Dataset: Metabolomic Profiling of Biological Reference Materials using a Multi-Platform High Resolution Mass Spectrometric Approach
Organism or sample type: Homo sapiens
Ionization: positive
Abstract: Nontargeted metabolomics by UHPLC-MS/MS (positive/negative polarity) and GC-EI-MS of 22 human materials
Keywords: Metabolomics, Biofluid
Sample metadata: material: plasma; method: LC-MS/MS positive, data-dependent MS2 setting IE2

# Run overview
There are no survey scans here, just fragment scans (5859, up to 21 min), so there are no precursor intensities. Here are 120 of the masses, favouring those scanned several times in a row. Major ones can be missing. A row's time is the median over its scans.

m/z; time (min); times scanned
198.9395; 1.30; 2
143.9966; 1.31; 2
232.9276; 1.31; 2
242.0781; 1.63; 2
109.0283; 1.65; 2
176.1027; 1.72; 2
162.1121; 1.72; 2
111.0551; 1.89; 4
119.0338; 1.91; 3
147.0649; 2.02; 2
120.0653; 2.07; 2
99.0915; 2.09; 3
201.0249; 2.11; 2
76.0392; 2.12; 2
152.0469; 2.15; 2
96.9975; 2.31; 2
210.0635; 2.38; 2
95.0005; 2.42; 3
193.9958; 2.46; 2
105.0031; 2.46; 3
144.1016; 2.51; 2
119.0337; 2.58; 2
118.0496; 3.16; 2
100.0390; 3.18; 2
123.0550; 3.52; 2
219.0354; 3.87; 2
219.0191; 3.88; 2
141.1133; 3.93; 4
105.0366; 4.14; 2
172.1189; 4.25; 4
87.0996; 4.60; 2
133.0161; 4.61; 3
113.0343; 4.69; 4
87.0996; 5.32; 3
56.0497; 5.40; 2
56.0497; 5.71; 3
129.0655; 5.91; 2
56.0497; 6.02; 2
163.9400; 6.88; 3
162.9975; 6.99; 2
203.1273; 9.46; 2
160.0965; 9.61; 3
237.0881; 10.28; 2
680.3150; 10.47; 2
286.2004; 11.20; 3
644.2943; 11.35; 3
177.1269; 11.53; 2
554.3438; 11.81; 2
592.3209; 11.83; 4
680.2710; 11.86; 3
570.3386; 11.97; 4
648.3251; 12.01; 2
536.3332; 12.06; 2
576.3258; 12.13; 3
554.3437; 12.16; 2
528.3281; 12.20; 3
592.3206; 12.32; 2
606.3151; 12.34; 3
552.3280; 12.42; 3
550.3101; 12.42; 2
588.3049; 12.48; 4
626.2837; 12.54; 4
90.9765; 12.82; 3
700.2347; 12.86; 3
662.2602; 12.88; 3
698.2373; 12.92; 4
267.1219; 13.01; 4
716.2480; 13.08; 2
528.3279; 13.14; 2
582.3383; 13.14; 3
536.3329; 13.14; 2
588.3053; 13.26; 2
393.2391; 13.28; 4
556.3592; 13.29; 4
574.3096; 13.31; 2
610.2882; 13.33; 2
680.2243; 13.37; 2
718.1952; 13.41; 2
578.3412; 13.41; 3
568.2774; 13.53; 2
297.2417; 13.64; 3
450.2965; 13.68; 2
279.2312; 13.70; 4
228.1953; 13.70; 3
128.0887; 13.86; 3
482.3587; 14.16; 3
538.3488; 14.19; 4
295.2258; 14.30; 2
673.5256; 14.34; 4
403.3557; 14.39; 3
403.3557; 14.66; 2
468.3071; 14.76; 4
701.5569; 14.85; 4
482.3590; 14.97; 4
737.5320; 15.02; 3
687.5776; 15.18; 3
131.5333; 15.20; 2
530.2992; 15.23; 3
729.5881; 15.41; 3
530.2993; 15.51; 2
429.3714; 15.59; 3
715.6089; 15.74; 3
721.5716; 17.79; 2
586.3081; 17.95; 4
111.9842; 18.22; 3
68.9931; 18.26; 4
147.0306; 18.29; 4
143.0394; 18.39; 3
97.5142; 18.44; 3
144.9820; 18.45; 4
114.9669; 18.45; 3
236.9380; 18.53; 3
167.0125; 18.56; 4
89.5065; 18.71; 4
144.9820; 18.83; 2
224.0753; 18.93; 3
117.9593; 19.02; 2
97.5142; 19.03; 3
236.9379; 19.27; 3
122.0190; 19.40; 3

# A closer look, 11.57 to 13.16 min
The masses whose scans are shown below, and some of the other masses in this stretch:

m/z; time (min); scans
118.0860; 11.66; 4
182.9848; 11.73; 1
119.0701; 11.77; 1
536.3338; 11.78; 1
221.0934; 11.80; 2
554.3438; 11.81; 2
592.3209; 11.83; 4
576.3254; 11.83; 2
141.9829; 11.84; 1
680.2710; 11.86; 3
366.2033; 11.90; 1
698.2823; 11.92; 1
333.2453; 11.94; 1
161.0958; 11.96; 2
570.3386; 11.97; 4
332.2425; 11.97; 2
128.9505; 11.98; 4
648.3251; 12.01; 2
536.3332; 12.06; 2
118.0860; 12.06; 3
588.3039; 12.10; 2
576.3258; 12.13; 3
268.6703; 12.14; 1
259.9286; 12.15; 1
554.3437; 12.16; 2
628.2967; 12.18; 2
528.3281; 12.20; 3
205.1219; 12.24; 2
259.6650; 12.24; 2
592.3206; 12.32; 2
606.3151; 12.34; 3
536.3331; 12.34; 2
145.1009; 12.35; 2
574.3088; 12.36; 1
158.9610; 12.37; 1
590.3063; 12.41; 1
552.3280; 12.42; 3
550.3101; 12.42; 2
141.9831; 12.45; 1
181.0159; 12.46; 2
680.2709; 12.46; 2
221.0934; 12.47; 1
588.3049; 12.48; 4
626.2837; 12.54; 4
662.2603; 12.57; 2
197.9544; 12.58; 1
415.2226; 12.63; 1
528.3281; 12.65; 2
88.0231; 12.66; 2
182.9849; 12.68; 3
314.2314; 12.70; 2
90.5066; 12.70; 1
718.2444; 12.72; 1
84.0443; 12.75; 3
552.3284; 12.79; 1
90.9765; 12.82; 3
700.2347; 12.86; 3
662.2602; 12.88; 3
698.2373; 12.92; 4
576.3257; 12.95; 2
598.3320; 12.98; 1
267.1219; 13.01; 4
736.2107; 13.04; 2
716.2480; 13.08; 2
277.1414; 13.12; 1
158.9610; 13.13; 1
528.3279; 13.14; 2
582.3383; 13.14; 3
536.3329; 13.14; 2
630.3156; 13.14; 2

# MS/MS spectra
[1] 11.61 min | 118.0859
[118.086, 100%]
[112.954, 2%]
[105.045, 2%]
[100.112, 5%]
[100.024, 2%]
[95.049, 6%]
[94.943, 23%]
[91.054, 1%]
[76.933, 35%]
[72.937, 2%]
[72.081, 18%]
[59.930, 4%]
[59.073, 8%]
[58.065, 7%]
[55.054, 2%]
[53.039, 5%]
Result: Composition C5H12NO2+; not identified further.

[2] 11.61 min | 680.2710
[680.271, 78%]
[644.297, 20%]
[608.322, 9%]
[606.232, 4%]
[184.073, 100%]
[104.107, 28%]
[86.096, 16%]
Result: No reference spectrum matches. Formula: undetermined. Fragments with one fitting formula: 104.107 C5H14NO+, 86.096 C5H12N+.

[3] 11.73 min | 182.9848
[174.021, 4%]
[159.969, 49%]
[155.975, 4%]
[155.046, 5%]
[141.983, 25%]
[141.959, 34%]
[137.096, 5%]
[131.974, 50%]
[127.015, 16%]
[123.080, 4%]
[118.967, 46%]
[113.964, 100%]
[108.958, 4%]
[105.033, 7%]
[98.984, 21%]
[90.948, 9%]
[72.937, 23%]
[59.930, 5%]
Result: Reads as iron adduct ion (FeC5H7N2O2+). Confidence 0.93.

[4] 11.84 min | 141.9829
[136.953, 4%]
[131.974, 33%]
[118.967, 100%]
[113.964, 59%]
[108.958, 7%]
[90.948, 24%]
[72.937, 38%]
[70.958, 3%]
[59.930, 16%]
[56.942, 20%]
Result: Likely inorganic or metal-containing ion. Confidence 0.80.

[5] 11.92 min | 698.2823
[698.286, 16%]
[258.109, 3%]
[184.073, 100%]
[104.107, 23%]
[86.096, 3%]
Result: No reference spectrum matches. Candidate ion formulas, none certain: C27H49NNaO18+, score 0.41. Fragments with one fitting formula: 104.107 C5H14NO+.

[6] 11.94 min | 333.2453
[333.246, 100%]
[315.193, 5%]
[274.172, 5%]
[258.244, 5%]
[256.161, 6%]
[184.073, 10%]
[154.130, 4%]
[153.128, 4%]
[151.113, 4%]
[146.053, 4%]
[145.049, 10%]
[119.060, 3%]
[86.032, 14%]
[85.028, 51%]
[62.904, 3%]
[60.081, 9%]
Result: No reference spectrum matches. Formula: undetermined. Fragments with one fitting formula: 119.060 C7H7N2+, 85.028 C4H5O2+, 60.081 C3H10N+.

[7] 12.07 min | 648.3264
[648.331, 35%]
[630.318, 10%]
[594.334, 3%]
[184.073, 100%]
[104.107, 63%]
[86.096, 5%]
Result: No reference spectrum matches. Candidate ion formulas, none certain: C36H46N3O8+, score 0.29. Fragments with one fitting formula: 104.107 C5H14NO+, 86.096 C5H12N+.

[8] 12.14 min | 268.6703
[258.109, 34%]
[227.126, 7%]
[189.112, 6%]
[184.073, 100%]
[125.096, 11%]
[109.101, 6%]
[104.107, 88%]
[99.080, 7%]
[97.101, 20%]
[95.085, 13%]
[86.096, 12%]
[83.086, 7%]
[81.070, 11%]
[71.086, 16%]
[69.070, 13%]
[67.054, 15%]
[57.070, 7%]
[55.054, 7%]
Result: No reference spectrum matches. Formula: undetermined. Fragments with one fitting formula: 67.054 C5H7+, 57.070 C4H9+, 55.054 C4H7+.

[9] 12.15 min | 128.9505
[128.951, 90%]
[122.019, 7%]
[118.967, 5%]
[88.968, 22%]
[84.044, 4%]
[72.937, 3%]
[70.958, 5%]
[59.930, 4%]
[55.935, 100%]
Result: Likely inorganic or metal-containing ion. Confidence 0.80.

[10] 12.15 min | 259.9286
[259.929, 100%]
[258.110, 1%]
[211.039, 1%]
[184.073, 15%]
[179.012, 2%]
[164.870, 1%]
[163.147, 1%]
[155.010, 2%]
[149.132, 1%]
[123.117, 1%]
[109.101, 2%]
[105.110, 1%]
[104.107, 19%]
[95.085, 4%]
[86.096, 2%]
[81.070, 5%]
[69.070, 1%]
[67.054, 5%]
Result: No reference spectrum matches. Formula: undetermined.

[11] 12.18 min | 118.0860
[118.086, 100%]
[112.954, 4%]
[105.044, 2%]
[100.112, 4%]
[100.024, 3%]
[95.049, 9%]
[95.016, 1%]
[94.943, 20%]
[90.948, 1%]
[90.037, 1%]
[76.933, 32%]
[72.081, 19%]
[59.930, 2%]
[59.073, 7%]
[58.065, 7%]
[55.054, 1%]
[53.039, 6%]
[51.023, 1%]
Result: Assigned product ions: 72.081 C4H10N+, 58.065 C3H8N+, 53.039 C4H5+. Composition C5H12NO2+; not identified further.

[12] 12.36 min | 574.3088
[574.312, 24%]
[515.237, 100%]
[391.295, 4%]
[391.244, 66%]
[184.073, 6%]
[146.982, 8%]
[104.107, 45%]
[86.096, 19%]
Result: A weak lead: LPC 18:2;O2, C26H50NO9P, [M+Na]+. Confidence 0.78.

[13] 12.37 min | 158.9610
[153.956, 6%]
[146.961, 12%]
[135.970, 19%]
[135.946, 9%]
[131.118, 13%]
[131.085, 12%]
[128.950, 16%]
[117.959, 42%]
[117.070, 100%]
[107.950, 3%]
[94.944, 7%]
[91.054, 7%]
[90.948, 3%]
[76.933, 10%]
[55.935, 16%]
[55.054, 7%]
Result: Likely inorganic or metal-containing ion. Confidence 0.80.

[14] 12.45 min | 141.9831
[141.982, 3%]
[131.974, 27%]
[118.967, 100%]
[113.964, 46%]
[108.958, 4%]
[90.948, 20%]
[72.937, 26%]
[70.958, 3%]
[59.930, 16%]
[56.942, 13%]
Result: Likely inorganic or metal-containing ion. Confidence 0.80.

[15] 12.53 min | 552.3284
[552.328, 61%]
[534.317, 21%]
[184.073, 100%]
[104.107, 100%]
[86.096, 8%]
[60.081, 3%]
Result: Elutes with scan 12, and together they fit one molecule, C26H50NO9P, as [M+Na]+ there and [M+H]+ here. Assigned product ions: 534.317 C26H49NO8P+, 184.073 C5H15NO4P+, 104.107 C5H14NO+, 86.096 C5H12N+. A weak lead: LPC 18:2;O2, C26H50NO9P, [M+H]+. Confidence 0.91.

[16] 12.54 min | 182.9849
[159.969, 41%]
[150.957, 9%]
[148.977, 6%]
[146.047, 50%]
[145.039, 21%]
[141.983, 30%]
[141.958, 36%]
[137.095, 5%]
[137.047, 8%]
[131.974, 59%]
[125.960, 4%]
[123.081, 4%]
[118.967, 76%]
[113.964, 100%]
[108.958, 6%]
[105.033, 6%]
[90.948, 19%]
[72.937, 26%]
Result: Likely inorganic or metal-containing ion. Confidence 0.80.

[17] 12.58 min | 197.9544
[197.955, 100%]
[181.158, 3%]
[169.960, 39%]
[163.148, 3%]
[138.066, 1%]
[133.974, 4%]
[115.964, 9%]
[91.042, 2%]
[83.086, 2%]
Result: Likely formula C7H4BrNO ([M+H]+, ion C7H5BrNO+). Confidence 0.71.
Candidates for C7H4BrNO [M+H]+, with the chance of each: 1-bromo-4-isocyanatobenzene, O=C=Nc1ccc(Br)cc1: 0.17; 2-bromofuro[3,4-b]pyridine, Brc1ccc2cocc2n1: 0.07; 2-bromo-6-ethynylpyridin-3-ol, C#Cc1ccc(O)c(Br)n1: 0.04; not listed: 0.72

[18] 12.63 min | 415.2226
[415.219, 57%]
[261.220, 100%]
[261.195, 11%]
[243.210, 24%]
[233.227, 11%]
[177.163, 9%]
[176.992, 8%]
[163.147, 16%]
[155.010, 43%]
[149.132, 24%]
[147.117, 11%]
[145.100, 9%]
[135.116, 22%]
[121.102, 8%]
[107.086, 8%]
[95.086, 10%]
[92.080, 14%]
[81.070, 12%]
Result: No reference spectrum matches. Formula: undetermined. Fragments with one fitting formula: 163.147 C12H19+, 149.132 C11H17+, 147.117 C11H15+, 135.116 C10H15+, 81.070 C6H9+.

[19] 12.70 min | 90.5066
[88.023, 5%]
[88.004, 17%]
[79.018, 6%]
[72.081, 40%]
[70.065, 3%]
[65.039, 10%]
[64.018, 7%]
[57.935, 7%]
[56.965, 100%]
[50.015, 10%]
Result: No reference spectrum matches. Formula: undetermined.

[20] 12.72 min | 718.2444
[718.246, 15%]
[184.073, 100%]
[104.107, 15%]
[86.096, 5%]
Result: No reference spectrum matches. Candidate ion formulas, none certain: C36H41NNaO13+, score 0.16. Fragments with one fitting formula: 104.107 C5H14NO+, 86.096 C5H12N+.

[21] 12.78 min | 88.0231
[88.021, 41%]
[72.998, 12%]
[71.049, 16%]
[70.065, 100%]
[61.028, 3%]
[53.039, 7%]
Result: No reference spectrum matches. Formula: undetermined.

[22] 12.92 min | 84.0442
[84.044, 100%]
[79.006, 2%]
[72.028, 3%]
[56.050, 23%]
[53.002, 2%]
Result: Likely formula C4H5NO ([M+H]+, ion C4H6NO+). Confidence 0.84.

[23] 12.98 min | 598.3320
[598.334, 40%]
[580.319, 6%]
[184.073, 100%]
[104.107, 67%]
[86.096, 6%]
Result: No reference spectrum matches. Formula: undetermined. Fragments with one fitting formula: 104.107 C5H14NO+, 86.096 C5H12N+.

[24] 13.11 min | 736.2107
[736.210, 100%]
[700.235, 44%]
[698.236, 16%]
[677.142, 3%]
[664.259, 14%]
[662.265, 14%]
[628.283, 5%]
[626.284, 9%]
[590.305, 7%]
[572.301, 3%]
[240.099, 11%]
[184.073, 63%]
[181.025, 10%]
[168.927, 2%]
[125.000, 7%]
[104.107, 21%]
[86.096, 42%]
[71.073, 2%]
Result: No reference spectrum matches. Formula: undetermined. Mass differences fit HCl to 700.235. Fragments with one fitting formula: 104.107 C5H14NO+, 86.096 C5H12N+.

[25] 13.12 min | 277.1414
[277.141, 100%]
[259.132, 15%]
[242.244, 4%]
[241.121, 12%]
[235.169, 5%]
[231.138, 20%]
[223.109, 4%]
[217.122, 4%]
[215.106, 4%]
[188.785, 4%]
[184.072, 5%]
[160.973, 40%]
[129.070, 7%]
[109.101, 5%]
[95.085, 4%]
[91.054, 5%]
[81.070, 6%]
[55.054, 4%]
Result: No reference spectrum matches. Formula: undetermined. Mass differences fit H2O to 259.132, 2 H2O to 241.121. Fragments with one fitting formula: 129.070 C10H9+, 109.101 C8H13+, 95.085 C7H11+, 91.054 C7H7+, 81.070 C6H9+.

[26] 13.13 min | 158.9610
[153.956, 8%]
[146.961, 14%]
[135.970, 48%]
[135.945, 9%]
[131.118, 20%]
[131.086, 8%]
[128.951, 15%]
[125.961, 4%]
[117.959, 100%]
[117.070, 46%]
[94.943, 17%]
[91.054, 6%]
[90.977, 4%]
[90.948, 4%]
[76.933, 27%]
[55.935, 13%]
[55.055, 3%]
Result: Likely inorganic or metal-containing ion. Confidence 0.80.

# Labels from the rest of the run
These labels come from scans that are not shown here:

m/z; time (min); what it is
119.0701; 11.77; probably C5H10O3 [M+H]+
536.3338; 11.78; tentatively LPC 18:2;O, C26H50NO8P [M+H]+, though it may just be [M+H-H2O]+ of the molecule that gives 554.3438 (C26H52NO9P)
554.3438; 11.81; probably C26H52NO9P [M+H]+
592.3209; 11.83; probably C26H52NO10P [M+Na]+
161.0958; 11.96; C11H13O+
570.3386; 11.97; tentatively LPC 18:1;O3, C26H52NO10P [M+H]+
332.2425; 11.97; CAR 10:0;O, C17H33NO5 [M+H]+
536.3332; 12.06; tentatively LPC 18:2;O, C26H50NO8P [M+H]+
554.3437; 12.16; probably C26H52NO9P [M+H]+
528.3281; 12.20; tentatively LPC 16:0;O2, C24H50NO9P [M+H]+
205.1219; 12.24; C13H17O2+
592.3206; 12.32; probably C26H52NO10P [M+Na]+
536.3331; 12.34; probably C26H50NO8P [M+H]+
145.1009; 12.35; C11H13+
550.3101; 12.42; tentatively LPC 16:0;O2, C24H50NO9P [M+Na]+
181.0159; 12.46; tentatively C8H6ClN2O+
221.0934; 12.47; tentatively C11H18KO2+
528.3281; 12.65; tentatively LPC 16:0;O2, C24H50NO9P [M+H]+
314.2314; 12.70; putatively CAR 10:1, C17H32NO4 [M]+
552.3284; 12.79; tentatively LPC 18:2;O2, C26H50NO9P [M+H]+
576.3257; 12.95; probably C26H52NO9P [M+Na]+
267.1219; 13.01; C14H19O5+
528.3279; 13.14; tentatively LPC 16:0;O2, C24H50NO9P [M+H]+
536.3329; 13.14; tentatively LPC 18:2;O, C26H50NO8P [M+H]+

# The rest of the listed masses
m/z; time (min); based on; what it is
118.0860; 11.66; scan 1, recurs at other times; probably C5H12NO2+ (perhaps background, or a peak's tail)
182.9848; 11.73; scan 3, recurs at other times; probably an iron adduct ion (perhaps background, or a peak's tail)
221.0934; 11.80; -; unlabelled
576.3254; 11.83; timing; probably [M+Na]+ of the molecule that gives 554.3438 (C26H52NO9P)
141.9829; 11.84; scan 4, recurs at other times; probably an inorganic or metal-containing ion (perhaps background, or a peak's tail)
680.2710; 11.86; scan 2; unlabelled
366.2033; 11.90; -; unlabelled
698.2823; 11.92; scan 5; unlabelled
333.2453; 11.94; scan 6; unlabelled
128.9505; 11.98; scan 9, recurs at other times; probably an inorganic or metal-containing ion (perhaps background, or a peak's tail)
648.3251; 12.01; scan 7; unlabelled
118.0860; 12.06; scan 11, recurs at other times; probably C5H12NO2+ (perhaps background, or a peak's tail)
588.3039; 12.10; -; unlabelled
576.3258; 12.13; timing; probably [M+Na]+ of the molecule that gives 554.3437 (C26H52NO9P)
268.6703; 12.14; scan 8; unlabelled
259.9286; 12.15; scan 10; unlabelled
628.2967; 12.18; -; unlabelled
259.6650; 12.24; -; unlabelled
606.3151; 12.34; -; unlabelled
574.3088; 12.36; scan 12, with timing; probably [M+Na]+ of the molecule that gives 552.3280 (tentatively LPC 18:2;O2)
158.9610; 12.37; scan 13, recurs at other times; probably an inorganic or metal-containing ion (perhaps background, or a peak's tail)
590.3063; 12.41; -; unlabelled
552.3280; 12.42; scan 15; tentatively LPC 18:2;O2, C26H50NO9P [M+H]+
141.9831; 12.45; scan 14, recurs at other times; probably an inorganic or metal-containing ion (perhaps background, or a peak's tail)
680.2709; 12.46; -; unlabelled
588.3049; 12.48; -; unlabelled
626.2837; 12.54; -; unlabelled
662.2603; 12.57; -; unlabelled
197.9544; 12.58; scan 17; probably C7H4BrNO [M+H]+
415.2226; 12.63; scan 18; unlabelled
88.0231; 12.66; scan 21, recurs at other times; unlabelled (perhaps background, or a peak's tail)
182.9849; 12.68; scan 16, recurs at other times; probably an inorganic or metal-containing ion (perhaps background, or a peak's tail)
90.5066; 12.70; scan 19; unlabelled
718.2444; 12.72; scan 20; unlabelled
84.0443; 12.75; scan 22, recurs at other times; probably C4H5NO [M+H]+ (perhaps background, or a peak's tail)
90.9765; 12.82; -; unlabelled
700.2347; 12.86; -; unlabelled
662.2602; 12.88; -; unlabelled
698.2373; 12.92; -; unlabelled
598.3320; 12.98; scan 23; unlabelled
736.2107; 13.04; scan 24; unlabelled
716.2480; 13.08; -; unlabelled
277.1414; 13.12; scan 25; unlabelled
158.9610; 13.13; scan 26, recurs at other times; probably an inorganic or metal-containing ion (perhaps background, or a peak's tail)
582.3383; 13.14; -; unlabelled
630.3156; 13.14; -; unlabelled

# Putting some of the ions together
- At 11.81 min, 2 masses probably come from one molecule, C26H52NO9P: 554.3438 [M+H]+ and 576.3254 [M+Na]+.
- At 12.16 min, 2 masses probably come from one molecule, C26H52NO9P: 554.3437 [M+H]+ and 576.3258 [M+Na]+.
- At 12.42 min, 2 masses probably come from one molecule, tentatively LPC 18:2;O2 (C26H50NO9P): 552.3280 [M+H]+ and 574.3088 [M+Na]+.